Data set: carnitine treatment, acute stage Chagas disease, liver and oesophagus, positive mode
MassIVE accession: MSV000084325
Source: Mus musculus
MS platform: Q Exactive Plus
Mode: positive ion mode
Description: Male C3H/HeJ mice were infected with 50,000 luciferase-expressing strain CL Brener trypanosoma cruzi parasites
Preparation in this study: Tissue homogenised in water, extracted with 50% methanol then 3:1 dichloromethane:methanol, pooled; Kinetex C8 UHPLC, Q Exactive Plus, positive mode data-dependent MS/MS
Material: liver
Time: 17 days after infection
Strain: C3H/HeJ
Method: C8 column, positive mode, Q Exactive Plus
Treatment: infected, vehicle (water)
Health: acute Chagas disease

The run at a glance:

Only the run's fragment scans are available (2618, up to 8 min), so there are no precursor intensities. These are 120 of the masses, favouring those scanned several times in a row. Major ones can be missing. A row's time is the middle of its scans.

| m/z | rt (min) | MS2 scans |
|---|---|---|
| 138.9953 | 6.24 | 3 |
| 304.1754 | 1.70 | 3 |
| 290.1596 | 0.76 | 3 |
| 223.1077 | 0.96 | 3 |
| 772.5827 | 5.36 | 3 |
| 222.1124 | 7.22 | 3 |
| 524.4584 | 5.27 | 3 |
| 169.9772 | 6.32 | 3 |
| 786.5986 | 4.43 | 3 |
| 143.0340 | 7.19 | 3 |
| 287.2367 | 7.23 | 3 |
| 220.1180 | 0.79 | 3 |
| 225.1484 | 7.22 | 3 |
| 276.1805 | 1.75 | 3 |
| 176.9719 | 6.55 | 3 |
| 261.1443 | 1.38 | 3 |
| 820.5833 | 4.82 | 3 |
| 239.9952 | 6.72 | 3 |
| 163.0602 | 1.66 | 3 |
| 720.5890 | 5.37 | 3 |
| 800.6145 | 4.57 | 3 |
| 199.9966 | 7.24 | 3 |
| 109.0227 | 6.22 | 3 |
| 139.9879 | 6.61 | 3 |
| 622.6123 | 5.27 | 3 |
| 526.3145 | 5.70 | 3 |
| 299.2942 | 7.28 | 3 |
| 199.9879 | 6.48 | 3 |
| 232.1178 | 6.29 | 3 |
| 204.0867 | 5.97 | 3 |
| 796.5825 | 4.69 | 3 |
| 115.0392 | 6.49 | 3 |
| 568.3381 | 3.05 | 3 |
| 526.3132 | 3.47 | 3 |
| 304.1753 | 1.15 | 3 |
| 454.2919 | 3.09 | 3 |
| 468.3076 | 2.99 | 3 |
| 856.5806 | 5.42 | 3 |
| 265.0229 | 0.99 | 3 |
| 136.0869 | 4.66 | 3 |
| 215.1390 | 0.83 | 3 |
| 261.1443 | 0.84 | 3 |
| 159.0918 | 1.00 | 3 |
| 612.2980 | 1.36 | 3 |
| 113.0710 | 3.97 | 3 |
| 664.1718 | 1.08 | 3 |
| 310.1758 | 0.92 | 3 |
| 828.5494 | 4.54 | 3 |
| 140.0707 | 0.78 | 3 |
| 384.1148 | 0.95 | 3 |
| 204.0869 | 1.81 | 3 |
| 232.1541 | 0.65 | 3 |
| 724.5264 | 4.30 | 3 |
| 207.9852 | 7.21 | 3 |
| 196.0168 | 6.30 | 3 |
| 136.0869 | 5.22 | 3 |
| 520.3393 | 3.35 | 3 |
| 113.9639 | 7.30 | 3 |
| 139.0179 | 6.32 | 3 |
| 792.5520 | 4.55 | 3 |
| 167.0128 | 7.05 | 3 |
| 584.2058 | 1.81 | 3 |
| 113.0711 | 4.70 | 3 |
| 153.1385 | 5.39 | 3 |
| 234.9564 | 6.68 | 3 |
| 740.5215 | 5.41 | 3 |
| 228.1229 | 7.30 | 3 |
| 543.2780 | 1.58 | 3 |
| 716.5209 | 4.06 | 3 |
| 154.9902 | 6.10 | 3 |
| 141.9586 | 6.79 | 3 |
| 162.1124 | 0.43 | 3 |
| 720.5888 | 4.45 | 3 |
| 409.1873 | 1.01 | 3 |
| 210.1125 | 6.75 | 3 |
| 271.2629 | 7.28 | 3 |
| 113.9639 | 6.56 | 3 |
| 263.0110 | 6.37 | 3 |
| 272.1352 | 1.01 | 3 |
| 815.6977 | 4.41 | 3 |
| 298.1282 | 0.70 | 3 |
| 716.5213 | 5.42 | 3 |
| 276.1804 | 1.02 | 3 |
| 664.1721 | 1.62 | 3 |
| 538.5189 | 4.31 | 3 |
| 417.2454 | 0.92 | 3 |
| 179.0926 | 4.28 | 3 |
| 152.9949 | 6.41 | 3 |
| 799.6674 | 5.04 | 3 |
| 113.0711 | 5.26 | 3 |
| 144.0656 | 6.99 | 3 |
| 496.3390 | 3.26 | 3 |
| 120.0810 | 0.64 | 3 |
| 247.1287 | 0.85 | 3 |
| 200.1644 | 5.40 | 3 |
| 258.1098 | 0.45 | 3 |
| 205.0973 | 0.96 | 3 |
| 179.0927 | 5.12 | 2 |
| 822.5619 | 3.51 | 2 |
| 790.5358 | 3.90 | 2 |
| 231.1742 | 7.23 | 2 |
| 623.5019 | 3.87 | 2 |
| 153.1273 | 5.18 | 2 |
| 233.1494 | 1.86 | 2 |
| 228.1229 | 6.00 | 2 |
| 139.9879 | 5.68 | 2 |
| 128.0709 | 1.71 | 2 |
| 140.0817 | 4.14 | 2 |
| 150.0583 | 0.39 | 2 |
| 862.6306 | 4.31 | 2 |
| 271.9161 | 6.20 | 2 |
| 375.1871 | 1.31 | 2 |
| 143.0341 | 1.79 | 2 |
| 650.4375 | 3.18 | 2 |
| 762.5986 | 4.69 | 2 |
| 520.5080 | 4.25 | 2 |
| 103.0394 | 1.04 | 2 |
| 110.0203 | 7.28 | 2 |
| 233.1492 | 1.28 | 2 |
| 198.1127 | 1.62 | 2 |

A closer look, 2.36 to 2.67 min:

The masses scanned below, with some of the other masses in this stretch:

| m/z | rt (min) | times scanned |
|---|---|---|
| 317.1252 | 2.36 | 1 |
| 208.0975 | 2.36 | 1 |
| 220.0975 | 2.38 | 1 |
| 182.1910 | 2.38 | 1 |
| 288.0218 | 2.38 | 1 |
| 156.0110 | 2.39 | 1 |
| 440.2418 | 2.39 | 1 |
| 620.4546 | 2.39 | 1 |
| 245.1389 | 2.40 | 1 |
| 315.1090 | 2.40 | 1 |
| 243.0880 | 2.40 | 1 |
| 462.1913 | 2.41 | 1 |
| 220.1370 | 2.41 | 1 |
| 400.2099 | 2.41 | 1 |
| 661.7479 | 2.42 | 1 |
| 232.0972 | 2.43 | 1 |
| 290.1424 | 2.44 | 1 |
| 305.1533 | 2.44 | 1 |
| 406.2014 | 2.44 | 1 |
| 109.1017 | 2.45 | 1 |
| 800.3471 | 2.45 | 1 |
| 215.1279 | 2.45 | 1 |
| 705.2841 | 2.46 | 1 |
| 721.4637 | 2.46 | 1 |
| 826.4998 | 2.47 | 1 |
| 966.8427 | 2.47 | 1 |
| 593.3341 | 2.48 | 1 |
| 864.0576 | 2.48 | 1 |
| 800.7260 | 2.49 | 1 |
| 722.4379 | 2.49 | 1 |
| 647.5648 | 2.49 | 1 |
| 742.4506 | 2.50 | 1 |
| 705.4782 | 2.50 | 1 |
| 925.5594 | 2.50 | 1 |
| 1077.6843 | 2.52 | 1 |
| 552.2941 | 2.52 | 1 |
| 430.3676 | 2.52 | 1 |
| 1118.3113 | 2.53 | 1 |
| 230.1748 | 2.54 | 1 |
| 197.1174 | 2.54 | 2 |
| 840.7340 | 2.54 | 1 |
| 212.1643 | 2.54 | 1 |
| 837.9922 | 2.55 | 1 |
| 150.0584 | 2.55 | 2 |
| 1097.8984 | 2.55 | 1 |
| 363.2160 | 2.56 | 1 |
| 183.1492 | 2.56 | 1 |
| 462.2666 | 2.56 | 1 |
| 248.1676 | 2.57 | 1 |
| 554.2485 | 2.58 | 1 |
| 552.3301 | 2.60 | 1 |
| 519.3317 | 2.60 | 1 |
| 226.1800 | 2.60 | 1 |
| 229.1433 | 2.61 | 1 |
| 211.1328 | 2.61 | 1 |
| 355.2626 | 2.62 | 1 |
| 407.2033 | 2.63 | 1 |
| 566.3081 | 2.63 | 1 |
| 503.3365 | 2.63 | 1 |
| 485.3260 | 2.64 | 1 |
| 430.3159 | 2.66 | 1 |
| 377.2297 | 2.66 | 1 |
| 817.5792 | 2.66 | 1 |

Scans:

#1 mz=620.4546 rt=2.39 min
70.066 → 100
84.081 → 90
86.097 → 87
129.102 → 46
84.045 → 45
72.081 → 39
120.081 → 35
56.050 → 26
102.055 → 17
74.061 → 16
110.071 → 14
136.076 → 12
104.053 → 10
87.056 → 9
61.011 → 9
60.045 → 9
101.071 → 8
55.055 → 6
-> Low-mass fragments fit 120.081 C8H10N+, 102.055 C4H8NO2+, 101.071 C4H9N2O+, 87.056 C3H7N2O+, 86.097 C5H12N+, 84.081 C5H10N+, 84.045 C4H6NO+, 74.061 C3H8NO+, 72.081 C4H10N+, 70.066 C4H8N+, 60.045 C2H6NO+, 56.050 C3H6N+, 55.055 C4H7+.

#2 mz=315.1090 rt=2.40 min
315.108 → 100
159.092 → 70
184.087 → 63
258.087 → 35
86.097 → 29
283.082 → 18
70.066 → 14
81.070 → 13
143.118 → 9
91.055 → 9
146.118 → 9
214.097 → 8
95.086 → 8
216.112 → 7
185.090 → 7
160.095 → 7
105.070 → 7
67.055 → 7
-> Low-mass fragments fit 159.092 C10H11N2+, 105.070 C8H9+, 95.086 C7H11+, 91.055 C7H7+, 86.097 C5H12N+, 81.070 C6H9+, 70.066 C4H8N+, 67.055 C5H7+.

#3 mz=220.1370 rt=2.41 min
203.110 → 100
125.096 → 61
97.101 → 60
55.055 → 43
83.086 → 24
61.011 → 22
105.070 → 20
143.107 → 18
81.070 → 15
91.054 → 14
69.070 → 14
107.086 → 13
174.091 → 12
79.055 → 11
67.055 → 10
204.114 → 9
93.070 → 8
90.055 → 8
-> Ion formula probably C10H22NO2S+. This spectrum alone may not be enough to confirm it. Confidence 0.80.
Peaks:
m/z 55.055 C4H7+ (loss of C6H15NO2S)
m/z 61.011 C2H5S+ (loss of C8H17NO2)
m/z 67.055 C5H7+
m/z 69.070 C5H9+ (loss of C5H13NO2S)
m/z 79.055 C6H7+
m/z 81.070 C6H9+
m/z 83.086 C6H11+ (loss of C4H11NO2S)
m/z 90.055 C3H8NO2+ (loss of C7H14S)
m/z 91.054 C7H7+
m/z 93.070 C7H9+
m/z 97.101 C7H13+ (loss of C3H9NO2S)
m/z 105.070 C8H9+
m/z 107.086 C8H11+
m/z 125.096 C8H13O+
m/z 143.107 C8H15O2+ (loss of C2H7NS)
m/z 203.110 C10H19O2S+ (loss of NH3)

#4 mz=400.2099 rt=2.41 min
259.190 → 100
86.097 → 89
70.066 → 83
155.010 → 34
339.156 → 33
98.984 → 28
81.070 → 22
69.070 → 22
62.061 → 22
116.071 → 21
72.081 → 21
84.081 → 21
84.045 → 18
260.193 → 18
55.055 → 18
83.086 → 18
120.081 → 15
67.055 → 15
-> Ranked ion formulas (unconfirmed): C16H35NO8P+ 0.17. Low-mass fragments fit 120.081 C8H10N+, 116.071 C5H10NO2+, 86.097 C5H12N+, 84.081 C5H10N+, 84.045 C4H6NO+, 83.086 C6H11+, 81.070 C6H9+, 72.081 C4H10N+, 70.066 C4H8N+, 69.070 C5H9+, 67.055 C5H7+, 62.061 C2H8NO+, 55.055 C4H7+.

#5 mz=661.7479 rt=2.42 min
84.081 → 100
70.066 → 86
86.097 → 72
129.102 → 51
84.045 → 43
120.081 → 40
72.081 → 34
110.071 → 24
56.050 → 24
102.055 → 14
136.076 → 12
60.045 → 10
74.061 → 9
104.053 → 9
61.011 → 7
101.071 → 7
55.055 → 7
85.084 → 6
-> Low-mass fragments fit 120.081 C8H10N+, 110.071 C5H8N3+, 102.055 C4H8NO2+, 101.071 C4H9N2O+, 86.097 C5H12N+, 84.081 C5H10N+, 84.045 C4H6NO+, 74.061 C3H8NO+, 72.081 C4H10N+, 70.066 C4H8N+, 60.045 C2H6NO+, 56.050 C3H6N+, 55.055 C4H7+.

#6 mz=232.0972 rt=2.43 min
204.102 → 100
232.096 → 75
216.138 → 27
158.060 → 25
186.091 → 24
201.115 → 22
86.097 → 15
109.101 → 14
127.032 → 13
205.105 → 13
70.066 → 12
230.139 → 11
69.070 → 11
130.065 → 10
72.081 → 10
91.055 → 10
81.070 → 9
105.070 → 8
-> Ion formula probably C13H14NO3+. This spectrum alone may not be enough to confirm it. Confidence 0.70.
Peaks:
m/z 69.070 C5H9+ (loss of C8H5NO3)
m/z 70.066 C4H8N+ (loss of C9H6O3)
m/z 81.070 C6H9+ (loss of C7H5NO3)
m/z 91.055 C7H7+ (loss of C6H7NO3)
m/z 105.070 C8H9+ (loss of C5H5NO3)
m/z 130.065 C9H8N+ (loss of C4H6O3)
m/z 158.060 C10H8NO+ (loss of C3H6O2)
m/z 186.091 C12H12NO+ (loss of CH2O2)
m/z 204.102 C12H14NO2+ (loss of CO)
m/z 232.096 C13H14NO3+ (precursor)

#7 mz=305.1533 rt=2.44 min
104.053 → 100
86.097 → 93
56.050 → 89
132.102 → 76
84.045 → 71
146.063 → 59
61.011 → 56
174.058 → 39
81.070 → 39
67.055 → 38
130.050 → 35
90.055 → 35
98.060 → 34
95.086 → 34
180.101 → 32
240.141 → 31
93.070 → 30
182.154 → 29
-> Ranked ion formulas (unconfirmed): C13H25N2O4S+ 0.19. Low-mass fragments fit 130.050 C5H8NO3+, 95.086 C7H11+, 93.070 C7H9+, 90.055 C3H8NO2+, 86.097 C5H12N+, 84.045 C4H6NO+, 81.070 C6H9+, 67.055 C5H7+, 56.050 C3H6N+.

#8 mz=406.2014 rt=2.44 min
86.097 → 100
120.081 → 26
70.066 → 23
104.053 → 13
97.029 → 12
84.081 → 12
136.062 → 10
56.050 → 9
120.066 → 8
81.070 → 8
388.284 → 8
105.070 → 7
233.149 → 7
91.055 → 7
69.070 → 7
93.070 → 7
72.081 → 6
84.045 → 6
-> Ion formula probably C17H32N3O6S+. A better scan would help confirm this. Confidence 0.69.
Chance of each structure for C17H31N3O6S [M+H]+:
COC(=O)C(CO)NC(=O)C(CC(C)C)NC(=O)C(CCSC)NC(C)=O (in silico), p=0.11
other, p=0.89
Peaks:
m/z 56.050 C3H6N+
m/z 69.070 C5H9+
m/z 70.066 C4H8N+
m/z 72.081 C4H10N+
m/z 81.070 C6H9+
m/z 84.045 C4H6NO+
m/z 84.081 C5H10N+
m/z 86.097 C5H12N+
m/z 91.055 C7H7+
m/z 93.070 C7H9+
m/z 97.029 C5H5O2+
m/z 104.053 C4H10NS+
m/z 105.070 C8H9+
m/z 120.066 C4H10NO3+
m/z 120.081 C8H10N+
m/z 233.149 C10H21N2O4+ (loss of C7H11NO2S)

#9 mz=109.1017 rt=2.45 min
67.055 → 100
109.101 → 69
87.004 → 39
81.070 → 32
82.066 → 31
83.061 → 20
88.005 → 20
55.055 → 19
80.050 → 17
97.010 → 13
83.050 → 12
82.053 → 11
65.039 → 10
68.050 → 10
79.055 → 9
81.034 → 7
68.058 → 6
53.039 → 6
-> Ion formula probably C8H13+. A better scan would help confirm this.

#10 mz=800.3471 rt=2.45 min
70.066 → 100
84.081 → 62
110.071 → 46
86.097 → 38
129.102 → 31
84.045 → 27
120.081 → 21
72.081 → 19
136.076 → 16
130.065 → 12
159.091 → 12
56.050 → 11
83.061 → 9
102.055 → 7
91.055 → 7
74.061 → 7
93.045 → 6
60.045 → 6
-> Low-mass fragments fit 159.091 C10H11N2+, 130.065 C9H8N+, 120.081 C8H10N+, 102.055 C4H8NO2+, 93.045 C5H5N2+, 91.055 C7H7+, 86.097 C5H12N+, 84.081 C5H10N+, 84.045 C4H6NO+, 83.061 C4H7N2+, 74.061 C3H8NO+, 72.081 C4H10N+, 70.066 C4H8N+, 60.045 C2H6NO+, 56.050 C3H6N+.

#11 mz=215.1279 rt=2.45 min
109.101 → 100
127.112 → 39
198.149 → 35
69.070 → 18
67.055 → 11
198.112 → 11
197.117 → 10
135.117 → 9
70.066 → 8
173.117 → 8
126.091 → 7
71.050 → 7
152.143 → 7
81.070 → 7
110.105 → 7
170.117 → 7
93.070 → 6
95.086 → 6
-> Ion C11H19O4+, likely [M+H]+ of C11H18O4; structure open. Confidence 0.72.
Peaks:
m/z 67.055 C5H7+ (loss of C6H12O4)
m/z 69.070 C5H9+ (loss of C6H10O4)
m/z 71.050 C4H7O+ (loss of C7H12O3)
m/z 81.070 C6H9+ (loss of C5H10O4)
m/z 93.070 C7H9+ (loss of C4H10O4)
m/z 95.086 C7H11+ (loss of C4H8O4)
m/z 109.101 C8H13+ (loss of C3H6O4)
m/z 127.112 C8H15O+ (loss of C3H4O3)
m/z 135.117 C10H15+ (loss of CH4O4)
m/z 173.117 C9H17O3+ (loss of C2H2O)
m/z 197.117 C11H17O3+ (loss of H2O)

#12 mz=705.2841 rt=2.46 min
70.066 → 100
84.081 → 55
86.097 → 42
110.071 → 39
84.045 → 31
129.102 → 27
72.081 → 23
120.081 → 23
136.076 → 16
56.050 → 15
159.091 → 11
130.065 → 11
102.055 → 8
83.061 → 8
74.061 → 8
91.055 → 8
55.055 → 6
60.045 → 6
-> Low-mass fragments fit 159.091 C10H11N2+, 130.065 C9H8N+, 120.081 C8H10N+, 102.055 C4H8NO2+, 91.055 C7H7+, 86.097 C5H12N+, 84.081 C5H10N+, 84.045 C4H6NO+, 83.061 C4H7N2+, 74.061 C3H8NO+, 72.081 C4H10N+, 70.066 C4H8N+, 60.045 C2H6NO+, 56.050 C3H6N+, 55.055 C4H7+.

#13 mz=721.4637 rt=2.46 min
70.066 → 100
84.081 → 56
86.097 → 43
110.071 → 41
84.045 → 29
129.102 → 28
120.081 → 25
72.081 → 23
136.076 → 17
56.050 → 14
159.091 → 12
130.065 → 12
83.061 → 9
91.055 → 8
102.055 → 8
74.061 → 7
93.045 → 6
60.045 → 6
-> Ranked ion formulas (unconfirmed): C39H65N2O10+ 0.10. Low-mass fragments fit 159.091 C10H11N2+, 130.065 C9H8N+, 120.081 C8H10N+, 110.071 C5H8N3+, 102.055 C4H8NO2+, 93.045 C5H5N2+, 91.055 C7H7+, 86.097 C5H12N+, 84.081 C5H10N+, 84.045 C4H6NO+, 83.061 C4H7N2+, 74.061 C3H8NO+, 72.081 C4H10N+, 70.066 C4H8N+, 60.045 C2H6NO+, 56.050 C3H6N+.

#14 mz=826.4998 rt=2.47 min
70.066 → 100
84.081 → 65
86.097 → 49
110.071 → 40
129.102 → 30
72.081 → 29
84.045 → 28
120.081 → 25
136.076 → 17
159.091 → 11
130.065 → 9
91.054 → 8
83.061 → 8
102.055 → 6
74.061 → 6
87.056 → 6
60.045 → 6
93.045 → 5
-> Low-mass fragments fit 159.091 C10H11N2+, 130.065 C9H8N+, 120.081 C8H10N+, 110.071 C5H8N3+, 102.055 C4H8NO2+, 93.045 C5H5N2+, 91.054 C7H7+, 87.056 C3H7N2O+, 86.097 C5H12N+, 84.081 C5H10N+, 84.045 C4H6NO+, 83.061 C4H7N2+, 74.061 C3H8NO+, 72.081 C4H10N+, 70.066 C4H8N+, 60.045 C2H6NO+.

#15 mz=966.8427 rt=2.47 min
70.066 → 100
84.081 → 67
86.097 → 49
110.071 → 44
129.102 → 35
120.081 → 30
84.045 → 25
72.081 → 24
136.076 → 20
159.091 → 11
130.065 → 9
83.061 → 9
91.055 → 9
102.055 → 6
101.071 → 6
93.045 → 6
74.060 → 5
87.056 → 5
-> Low-mass fragments fit 159.091 C10H11N2+, 130.065 C9H8N+, 120.081 C8H10N+, 110.071 C5H8N3+, 102.055 C4H8NO2+, 101.071 C4H9N2O+, 93.045 C5H5N2+, 91.055 C7H7+, 87.056 C3H7N2O+, 86.097 C5H12N+, 84.081 C5H10N+, 84.045 C4H6NO+, 83.061 C4H7N2+, 74.060 C3H8NO+, 72.081 C4H10N+, 70.066 C4H8N+.

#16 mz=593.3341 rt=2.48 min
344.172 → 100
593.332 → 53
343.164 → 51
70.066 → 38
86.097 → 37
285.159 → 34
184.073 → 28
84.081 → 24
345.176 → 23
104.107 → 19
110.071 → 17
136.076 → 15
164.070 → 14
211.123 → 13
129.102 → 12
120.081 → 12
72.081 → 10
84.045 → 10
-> Ion C33H45N4O6+, likely [M+H]+ of C33H44N4O6; structure open. Confidence 0.74. Likely class: Tetrapyrroles and derivatives.
Chance of each structure for C33H44N4O6 [M+H]+:
CCC1=C(C)C(Cc2[nH]c(C=C3N=C(CC4NC(=O)C(C)C4CC)C(C)=C3CCC(=O)O)c(CCC(=O)O)c2C)NC1=O (in silico), p=0.19
other, p=0.81
Peaks:
m/z 70.066 C4H8N+
m/z 72.081 C4H10N+
m/z 84.045 C4H6NO+
m/z 84.081 C5H10N+
m/z 86.097 C5H12N+
m/z 104.107 C5H14NO+
m/z 110.071 C5H8N3+
m/z 120.081 C8H10N+
m/z 129.102 C6H13N2O+
m/z 136.076 C8H10NO+
m/z 164.070 C9H10NO2+
m/z 211.123 C14H15N2+
m/z 285.159 C17H21N2O2+
m/z 343.164 C19H23N2O4+
m/z 344.172 C14H24N4O6+•
m/z 593.332 C33H45N4O6+ (precursor)

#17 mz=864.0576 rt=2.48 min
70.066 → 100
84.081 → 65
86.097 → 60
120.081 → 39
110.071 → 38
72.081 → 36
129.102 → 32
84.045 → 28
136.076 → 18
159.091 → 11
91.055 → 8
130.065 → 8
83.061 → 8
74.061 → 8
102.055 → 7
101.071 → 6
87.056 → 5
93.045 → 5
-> Low-mass fragments fit 159.091 C10H11N2+, 130.065 C9H8N+, 120.081 C8H10N+, 110.071 C5H8N3+, 102.055 C4H8NO2+, 101.071 C4H9N2O+, 93.045 C5H5N2+, 91.055 C7H7+, 87.056 C3H7N2O+, 86.097 C5H12N+, 84.081 C5H10N+, 84.045 C4H6NO+, 83.061 C4H7N2+, 74.061 C3H8NO+, 72.081 C4H10N+, 70.066 C4H8N+.

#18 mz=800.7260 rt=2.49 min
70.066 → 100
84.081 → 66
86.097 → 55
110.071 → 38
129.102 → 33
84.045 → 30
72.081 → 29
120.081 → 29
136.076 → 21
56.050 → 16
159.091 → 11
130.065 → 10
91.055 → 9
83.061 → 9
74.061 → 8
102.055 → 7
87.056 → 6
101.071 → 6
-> Low-mass fragments fit 159.091 C10H11N2+, 130.065 C9H8N+, 120.081 C8H10N+, 110.071 C5H8N3+, 102.055 C4H8NO2+, 101.071 C4H9N2O+, 91.055 C7H7+, 87.056 C3H7N2O+, 86.097 C5H12N+, 84.081 C5H10N+, 84.045 C4H6NO+, 83.061 C4H7N2+, 74.061 C3H8NO+, 72.081 C4H10N+, 70.066 C4H8N+, 56.050 C3H6N+.

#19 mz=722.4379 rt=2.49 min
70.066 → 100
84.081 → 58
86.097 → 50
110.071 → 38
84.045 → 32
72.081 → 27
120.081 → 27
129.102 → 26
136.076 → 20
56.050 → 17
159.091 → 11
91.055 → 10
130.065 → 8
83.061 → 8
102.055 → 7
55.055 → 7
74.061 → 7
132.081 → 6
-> Low-mass fragments fit 159.091 C10H11N2+, 132.081 C9H10N+, 130.065 C9H8N+, 120.081 C8H10N+, 102.055 C4H8NO2+, 91.055 C7H7+, 86.097 C5H12N+, 84.081 C5H10N+, 84.045 C4H6NO+, 83.061 C4H7N2+, 74.061 C3H8NO+, 72.081 C4H10N+, 70.066 C4H8N+, 56.050 C3H6N+, 55.055 C4H7+.

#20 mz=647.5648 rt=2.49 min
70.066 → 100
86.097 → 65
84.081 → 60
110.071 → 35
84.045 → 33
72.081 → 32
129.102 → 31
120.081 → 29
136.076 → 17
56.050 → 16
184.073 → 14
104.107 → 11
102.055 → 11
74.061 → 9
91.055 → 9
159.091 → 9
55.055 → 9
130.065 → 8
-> Low-mass fragments fit 159.091 C10H11N2+, 130.065 C9H8N+, 120.081 C8H10N+, 104.107 C5H14NO+, 102.055 C4H8NO2+, 91.055 C7H7+, 86.097 C5H12N+, 84.081 C5H10N+, 84.045 C4H6NO+, 74.061 C3H8NO+, 72.081 C4H10N+, 70.066 C4H8N+, 56.050 C3H6N+, 55.055 C4H7+.

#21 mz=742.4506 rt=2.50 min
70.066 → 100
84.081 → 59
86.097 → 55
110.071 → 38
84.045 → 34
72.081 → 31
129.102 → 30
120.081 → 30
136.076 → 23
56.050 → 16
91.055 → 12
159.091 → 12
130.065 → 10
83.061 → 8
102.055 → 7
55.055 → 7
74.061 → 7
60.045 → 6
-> Ion C42H64NO10+, likely [2M+NH4]+ of C21H30O5; structure open. Confidence 0.88. Likely class: Steroids and steroid derivatives. Another ion of the same compound would help confirm this.
Peaks:
m/z 55.055 C4H7+
m/z 56.050 C3H6N+
m/z 60.045 C2H6NO+
m/z 70.066 C4H8N+
m/z 72.081 C4H10N+
m/z 74.061 C3H8NO+
m/z 84.045 C4H6NO+
m/z 84.081 C5H10N+
m/z 86.097 C5H12N+
m/z 91.055 C7H7+
m/z 102.055 C4H8NO2+
m/z 120.081 C8H10N+
m/z 130.065 C9H8N+
m/z 136.076 C8H10NO+

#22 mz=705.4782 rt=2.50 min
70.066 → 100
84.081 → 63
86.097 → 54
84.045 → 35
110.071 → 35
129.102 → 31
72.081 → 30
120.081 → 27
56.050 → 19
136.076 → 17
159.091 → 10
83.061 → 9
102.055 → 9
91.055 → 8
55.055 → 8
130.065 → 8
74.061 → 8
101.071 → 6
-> Low-mass fragments fit 159.091 C10H11N2+, 130.065 C9H8N+, 120.081 C8H10N+, 102.055 C4H8NO2+, 101.071 C4H9N2O+, 91.055 C7H7+, 86.097 C5H12N+, 84.081 C5H10N+, 84.045 C4H6NO+, 83.061 C4H7N2+, 74.061 C3H8NO+, 72.081 C4H10N+, 70.066 C4H8N+, 56.050 C3H6N+, 55.055 C4H7+.

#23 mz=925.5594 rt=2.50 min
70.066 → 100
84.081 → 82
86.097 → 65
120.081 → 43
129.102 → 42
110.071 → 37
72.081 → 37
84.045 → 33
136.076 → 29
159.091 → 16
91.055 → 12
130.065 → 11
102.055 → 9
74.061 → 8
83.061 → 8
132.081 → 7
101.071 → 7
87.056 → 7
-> Low-mass fragments fit 159.091 C10H11N2+, 132.081 C9H10N+, 130.065 C9H8N+, 120.081 C8H10N+, 110.071 C5H8N3+, 102.055 C4H8NO2+, 101.071 C4H9N2O+, 91.055 C7H7+, 87.056 C3H7N2O+, 86.097 C5H12N+, 84.081 C5H10N+, 84.045 C4H6NO+, 83.061 C4H7N2+, 74.061 C3H8NO+, 72.081 C4H10N+, 70.066 C4H8N+.

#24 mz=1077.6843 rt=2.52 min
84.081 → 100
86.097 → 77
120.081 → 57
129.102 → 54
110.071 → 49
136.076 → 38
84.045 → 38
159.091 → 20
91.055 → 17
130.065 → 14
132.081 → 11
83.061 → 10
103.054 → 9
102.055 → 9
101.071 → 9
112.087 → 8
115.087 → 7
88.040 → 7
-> Low-mass fragments fit 159.091 C10H11N2+, 132.081 C9H10N+, 130.065 C9H8N+, 120.081 C8H10N+, 115.087 C5H11N2O+, 103.054 C8H7+, 102.055 C4H8NO2+, 101.071 C4H9N2O+, 91.055 C7H7+, 88.040 C3H6NO2+, 86.097 C5H12N+, 84.081 C5H10N+, 84.045 C4H6NO+, 83.061 C4H7N2+.

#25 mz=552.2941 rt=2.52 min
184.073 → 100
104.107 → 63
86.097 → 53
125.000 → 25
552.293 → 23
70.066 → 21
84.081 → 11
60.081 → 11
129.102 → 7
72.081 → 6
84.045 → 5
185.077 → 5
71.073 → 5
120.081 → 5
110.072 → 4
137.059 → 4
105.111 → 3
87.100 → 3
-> Low-mass fragments fit 104.107 C5H14NO+, 86.097 C5H12N+, 84.081 C5H10N+, 84.045 C4H6NO+, 72.081 C4H10N+, 70.066 C4H8N+, 60.081 C3H10N+.

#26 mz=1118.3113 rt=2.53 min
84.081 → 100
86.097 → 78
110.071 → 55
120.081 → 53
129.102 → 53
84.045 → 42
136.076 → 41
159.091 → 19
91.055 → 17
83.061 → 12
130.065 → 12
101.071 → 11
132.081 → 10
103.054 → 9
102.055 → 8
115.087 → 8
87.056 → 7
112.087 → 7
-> Low-mass fragments fit 159.091 C10H11N2+, 132.081 C9H10N+, 130.065 C9H8N+, 120.081 C8H10N+, 115.087 C5H11N2O+, 112.087 C5H10N3+, 103.054 C8H7+, 102.055 C4H8NO2+, 101.071 C4H9N2O+, 91.055 C7H7+, 87.056 C3H7N2O+, 86.097 C5H12N+, 84.081 C5H10N+, 84.045 C4H6NO+, 83.061 C4H7N2+.

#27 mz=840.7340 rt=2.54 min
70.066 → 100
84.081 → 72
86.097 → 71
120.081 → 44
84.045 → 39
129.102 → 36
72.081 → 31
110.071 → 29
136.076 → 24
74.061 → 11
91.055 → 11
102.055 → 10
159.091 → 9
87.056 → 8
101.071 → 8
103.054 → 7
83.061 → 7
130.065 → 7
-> Low-mass fragments fit 159.091 C10H11N2+, 130.065 C9H8N+, 120.081 C8H10N+, 103.054 C8H7+, 102.055 C4H8NO2+, 101.071 C4H9N2O+, 91.055 C7H7+, 87.056 C3H7N2O+, 86.097 C5H12N+, 84.081 C5H10N+, 84.045 C4H6NO+, 83.061 C4H7N2+, 74.061 C3H8NO+, 72.081 C4H10N+, 70.066 C4H8N+.

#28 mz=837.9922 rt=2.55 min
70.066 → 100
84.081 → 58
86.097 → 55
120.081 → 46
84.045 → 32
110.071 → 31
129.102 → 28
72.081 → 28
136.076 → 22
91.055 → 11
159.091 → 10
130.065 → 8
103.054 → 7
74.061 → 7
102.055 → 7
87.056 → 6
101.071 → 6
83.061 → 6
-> Low-mass fragments fit 159.091 C10H11N2+, 130.065 C9H8N+, 120.081 C8H10N+, 110.071 C5H8N3+, 103.054 C8H7+, 102.055 C4H8NO2+, 101.071 C4H9N2O+, 91.055 C7H7+, 87.056 C3H7N2O+, 86.097 C5H12N+, 84.081 C5H10N+, 84.045 C4H6NO+, 83.061 C4H7N2+, 74.061 C3H8NO+, 72.081 C4H10N+, 70.066 C4H8N+.

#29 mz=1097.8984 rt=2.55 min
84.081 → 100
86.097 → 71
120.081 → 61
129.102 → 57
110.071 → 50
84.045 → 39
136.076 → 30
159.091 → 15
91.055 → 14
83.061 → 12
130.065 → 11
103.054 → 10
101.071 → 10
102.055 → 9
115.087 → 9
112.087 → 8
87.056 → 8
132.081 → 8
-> Low-mass fragments fit 159.091 C10H11N2+, 132.081 C9H10N+, 130.065 C9H8N+, 120.081 C8H10N+, 115.087 C5H11N2O+, 112.087 C5H10N3+, 103.054 C8H7+, 102.055 C4H8NO2+, 101.071 C4H9N2O+, 91.055 C7H7+, 87.056 C3H7N2O+, 86.097 C5H12N+, 84.081 C5H10N+, 84.045 C4H6NO+, 83.061 C4H7N2+.

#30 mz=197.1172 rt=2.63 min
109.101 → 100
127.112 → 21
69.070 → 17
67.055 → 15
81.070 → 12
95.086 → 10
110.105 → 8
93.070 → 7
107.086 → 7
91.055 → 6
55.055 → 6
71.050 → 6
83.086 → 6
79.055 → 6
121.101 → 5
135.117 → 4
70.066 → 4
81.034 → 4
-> Comes out with scan 11, and together they fit one molecule, C11H18O4, as [M+H]+ there and [M+H-H2O]+ here. The ion is then C11H17O3+.
Peaks:
m/z 55.055 C4H7+ (loss of C7H10O3)
m/z 67.055 C5H7+ (loss of C6H10O3)
m/z 69.070 C5H9+ (loss of C6H8O3)
m/z 71.050 C4H7O+ (loss of C7H10O2)
m/z 79.055 C6H7+ (loss of C5H10O3)
m/z 81.070 C6H9+ (loss of C5H8O3)
m/z 83.086 C6H11+ (loss of C5H6O3)
m/z 91.055 C7H7+ (loss of C4H10O3)
m/z 93.070 C7H9+ (loss of C4H8O3)
m/z 95.086 C7H11+ (loss of C4H6O3)
m/z 107.086 C8H11+ (loss of C3H6O3)
m/z 109.101 C8H13+ (loss of C3H4O3)
m/z 121.101 C9H13+ (loss of C2H4O3)
m/z 127.112 C8H15O+ (loss of C3H2O2)
m/z 135.117 C10H15+ (loss of CH2O3)

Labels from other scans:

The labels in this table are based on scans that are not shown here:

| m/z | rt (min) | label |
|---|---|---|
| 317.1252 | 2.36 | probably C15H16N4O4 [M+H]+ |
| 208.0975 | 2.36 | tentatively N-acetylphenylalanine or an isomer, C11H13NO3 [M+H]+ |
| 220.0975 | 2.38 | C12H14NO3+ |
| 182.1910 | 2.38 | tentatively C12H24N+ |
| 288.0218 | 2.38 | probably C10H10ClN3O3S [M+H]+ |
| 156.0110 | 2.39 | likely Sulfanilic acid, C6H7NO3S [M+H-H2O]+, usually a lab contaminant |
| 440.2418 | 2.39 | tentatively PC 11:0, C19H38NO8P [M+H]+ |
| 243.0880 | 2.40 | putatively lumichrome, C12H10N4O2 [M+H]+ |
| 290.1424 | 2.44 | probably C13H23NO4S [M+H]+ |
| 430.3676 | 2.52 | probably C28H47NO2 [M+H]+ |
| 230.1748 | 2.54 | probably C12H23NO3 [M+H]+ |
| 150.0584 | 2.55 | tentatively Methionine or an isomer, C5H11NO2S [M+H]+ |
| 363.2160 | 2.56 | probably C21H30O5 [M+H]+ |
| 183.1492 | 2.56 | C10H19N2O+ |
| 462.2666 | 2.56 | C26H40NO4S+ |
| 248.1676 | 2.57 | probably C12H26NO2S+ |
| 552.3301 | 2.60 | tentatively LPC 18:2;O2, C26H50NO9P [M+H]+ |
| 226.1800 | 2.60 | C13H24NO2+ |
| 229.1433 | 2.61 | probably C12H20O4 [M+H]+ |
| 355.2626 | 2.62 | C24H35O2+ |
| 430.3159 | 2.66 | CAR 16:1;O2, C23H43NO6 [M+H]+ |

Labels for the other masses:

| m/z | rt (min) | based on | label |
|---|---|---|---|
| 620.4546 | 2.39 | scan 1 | not assigned |
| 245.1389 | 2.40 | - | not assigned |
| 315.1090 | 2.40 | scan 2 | not assigned |
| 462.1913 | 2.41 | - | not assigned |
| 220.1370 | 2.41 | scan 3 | tentatively C10H22NO2S+ |
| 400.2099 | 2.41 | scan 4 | not assigned |
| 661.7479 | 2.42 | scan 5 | not assigned |
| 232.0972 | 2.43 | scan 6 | tentatively C13H14NO3+ |
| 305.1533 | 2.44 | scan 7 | not assigned |
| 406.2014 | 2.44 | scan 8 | tentatively C17H32N3O6S+ |
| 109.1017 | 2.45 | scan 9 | tentatively C8H13+ |
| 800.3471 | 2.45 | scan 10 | not assigned |
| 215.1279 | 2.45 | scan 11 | probably C11H18O4 [M+H]+ |
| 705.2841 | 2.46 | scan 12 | not assigned |
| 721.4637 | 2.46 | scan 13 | not assigned |
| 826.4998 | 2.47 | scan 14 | not assigned |
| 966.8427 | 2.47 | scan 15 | not assigned |
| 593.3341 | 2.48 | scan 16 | probably C33H44N4O6 [M+H]+ |
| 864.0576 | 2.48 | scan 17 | not assigned |
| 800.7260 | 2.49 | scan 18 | not assigned |
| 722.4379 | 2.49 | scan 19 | not assigned |
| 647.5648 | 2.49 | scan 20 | not assigned |
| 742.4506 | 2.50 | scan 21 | probably C21H30O5 [2M+NH4]+ |
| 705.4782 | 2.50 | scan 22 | not assigned |
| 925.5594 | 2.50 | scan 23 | not assigned |
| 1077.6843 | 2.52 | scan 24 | not assigned |
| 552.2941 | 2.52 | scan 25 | not assigned |
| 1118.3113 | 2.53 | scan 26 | not assigned |
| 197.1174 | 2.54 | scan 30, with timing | probably [M+H-H2O]+ of the molecule that gives 215.1279 (C11H18O4) |
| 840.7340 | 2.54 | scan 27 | not assigned |
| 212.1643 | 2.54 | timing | probably [M+H-H2O]+ of the molecule that gives 230.1748 (C12H23NO3) |
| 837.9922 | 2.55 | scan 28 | not assigned |
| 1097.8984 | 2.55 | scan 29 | not assigned |
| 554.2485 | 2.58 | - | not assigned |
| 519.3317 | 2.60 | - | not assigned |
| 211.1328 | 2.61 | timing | probably [M+H-H2O]+ of the molecule that gives 229.1433 (C12H20O4) |
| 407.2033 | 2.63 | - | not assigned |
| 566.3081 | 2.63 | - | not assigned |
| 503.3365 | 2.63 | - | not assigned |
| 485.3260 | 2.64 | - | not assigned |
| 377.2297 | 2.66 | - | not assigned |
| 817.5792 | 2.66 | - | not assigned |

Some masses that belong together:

- At 2.45 min, 2 masses probably come from one molecule, C11H18O4: 215.1279 [M+H]+ and 197.1174 [M+H-H2O]+.
- At 2.54 min, 2 masses probably come from one molecule, C12H23NO3: 230.1748 [M+H]+ and 212.1643 [M+H-H2O]+.
- At 2.61 min, 2 masses probably come from one molecule, C12H20O4: 229.1433 [M+H]+ and 211.1328 [M+H-H2O]+.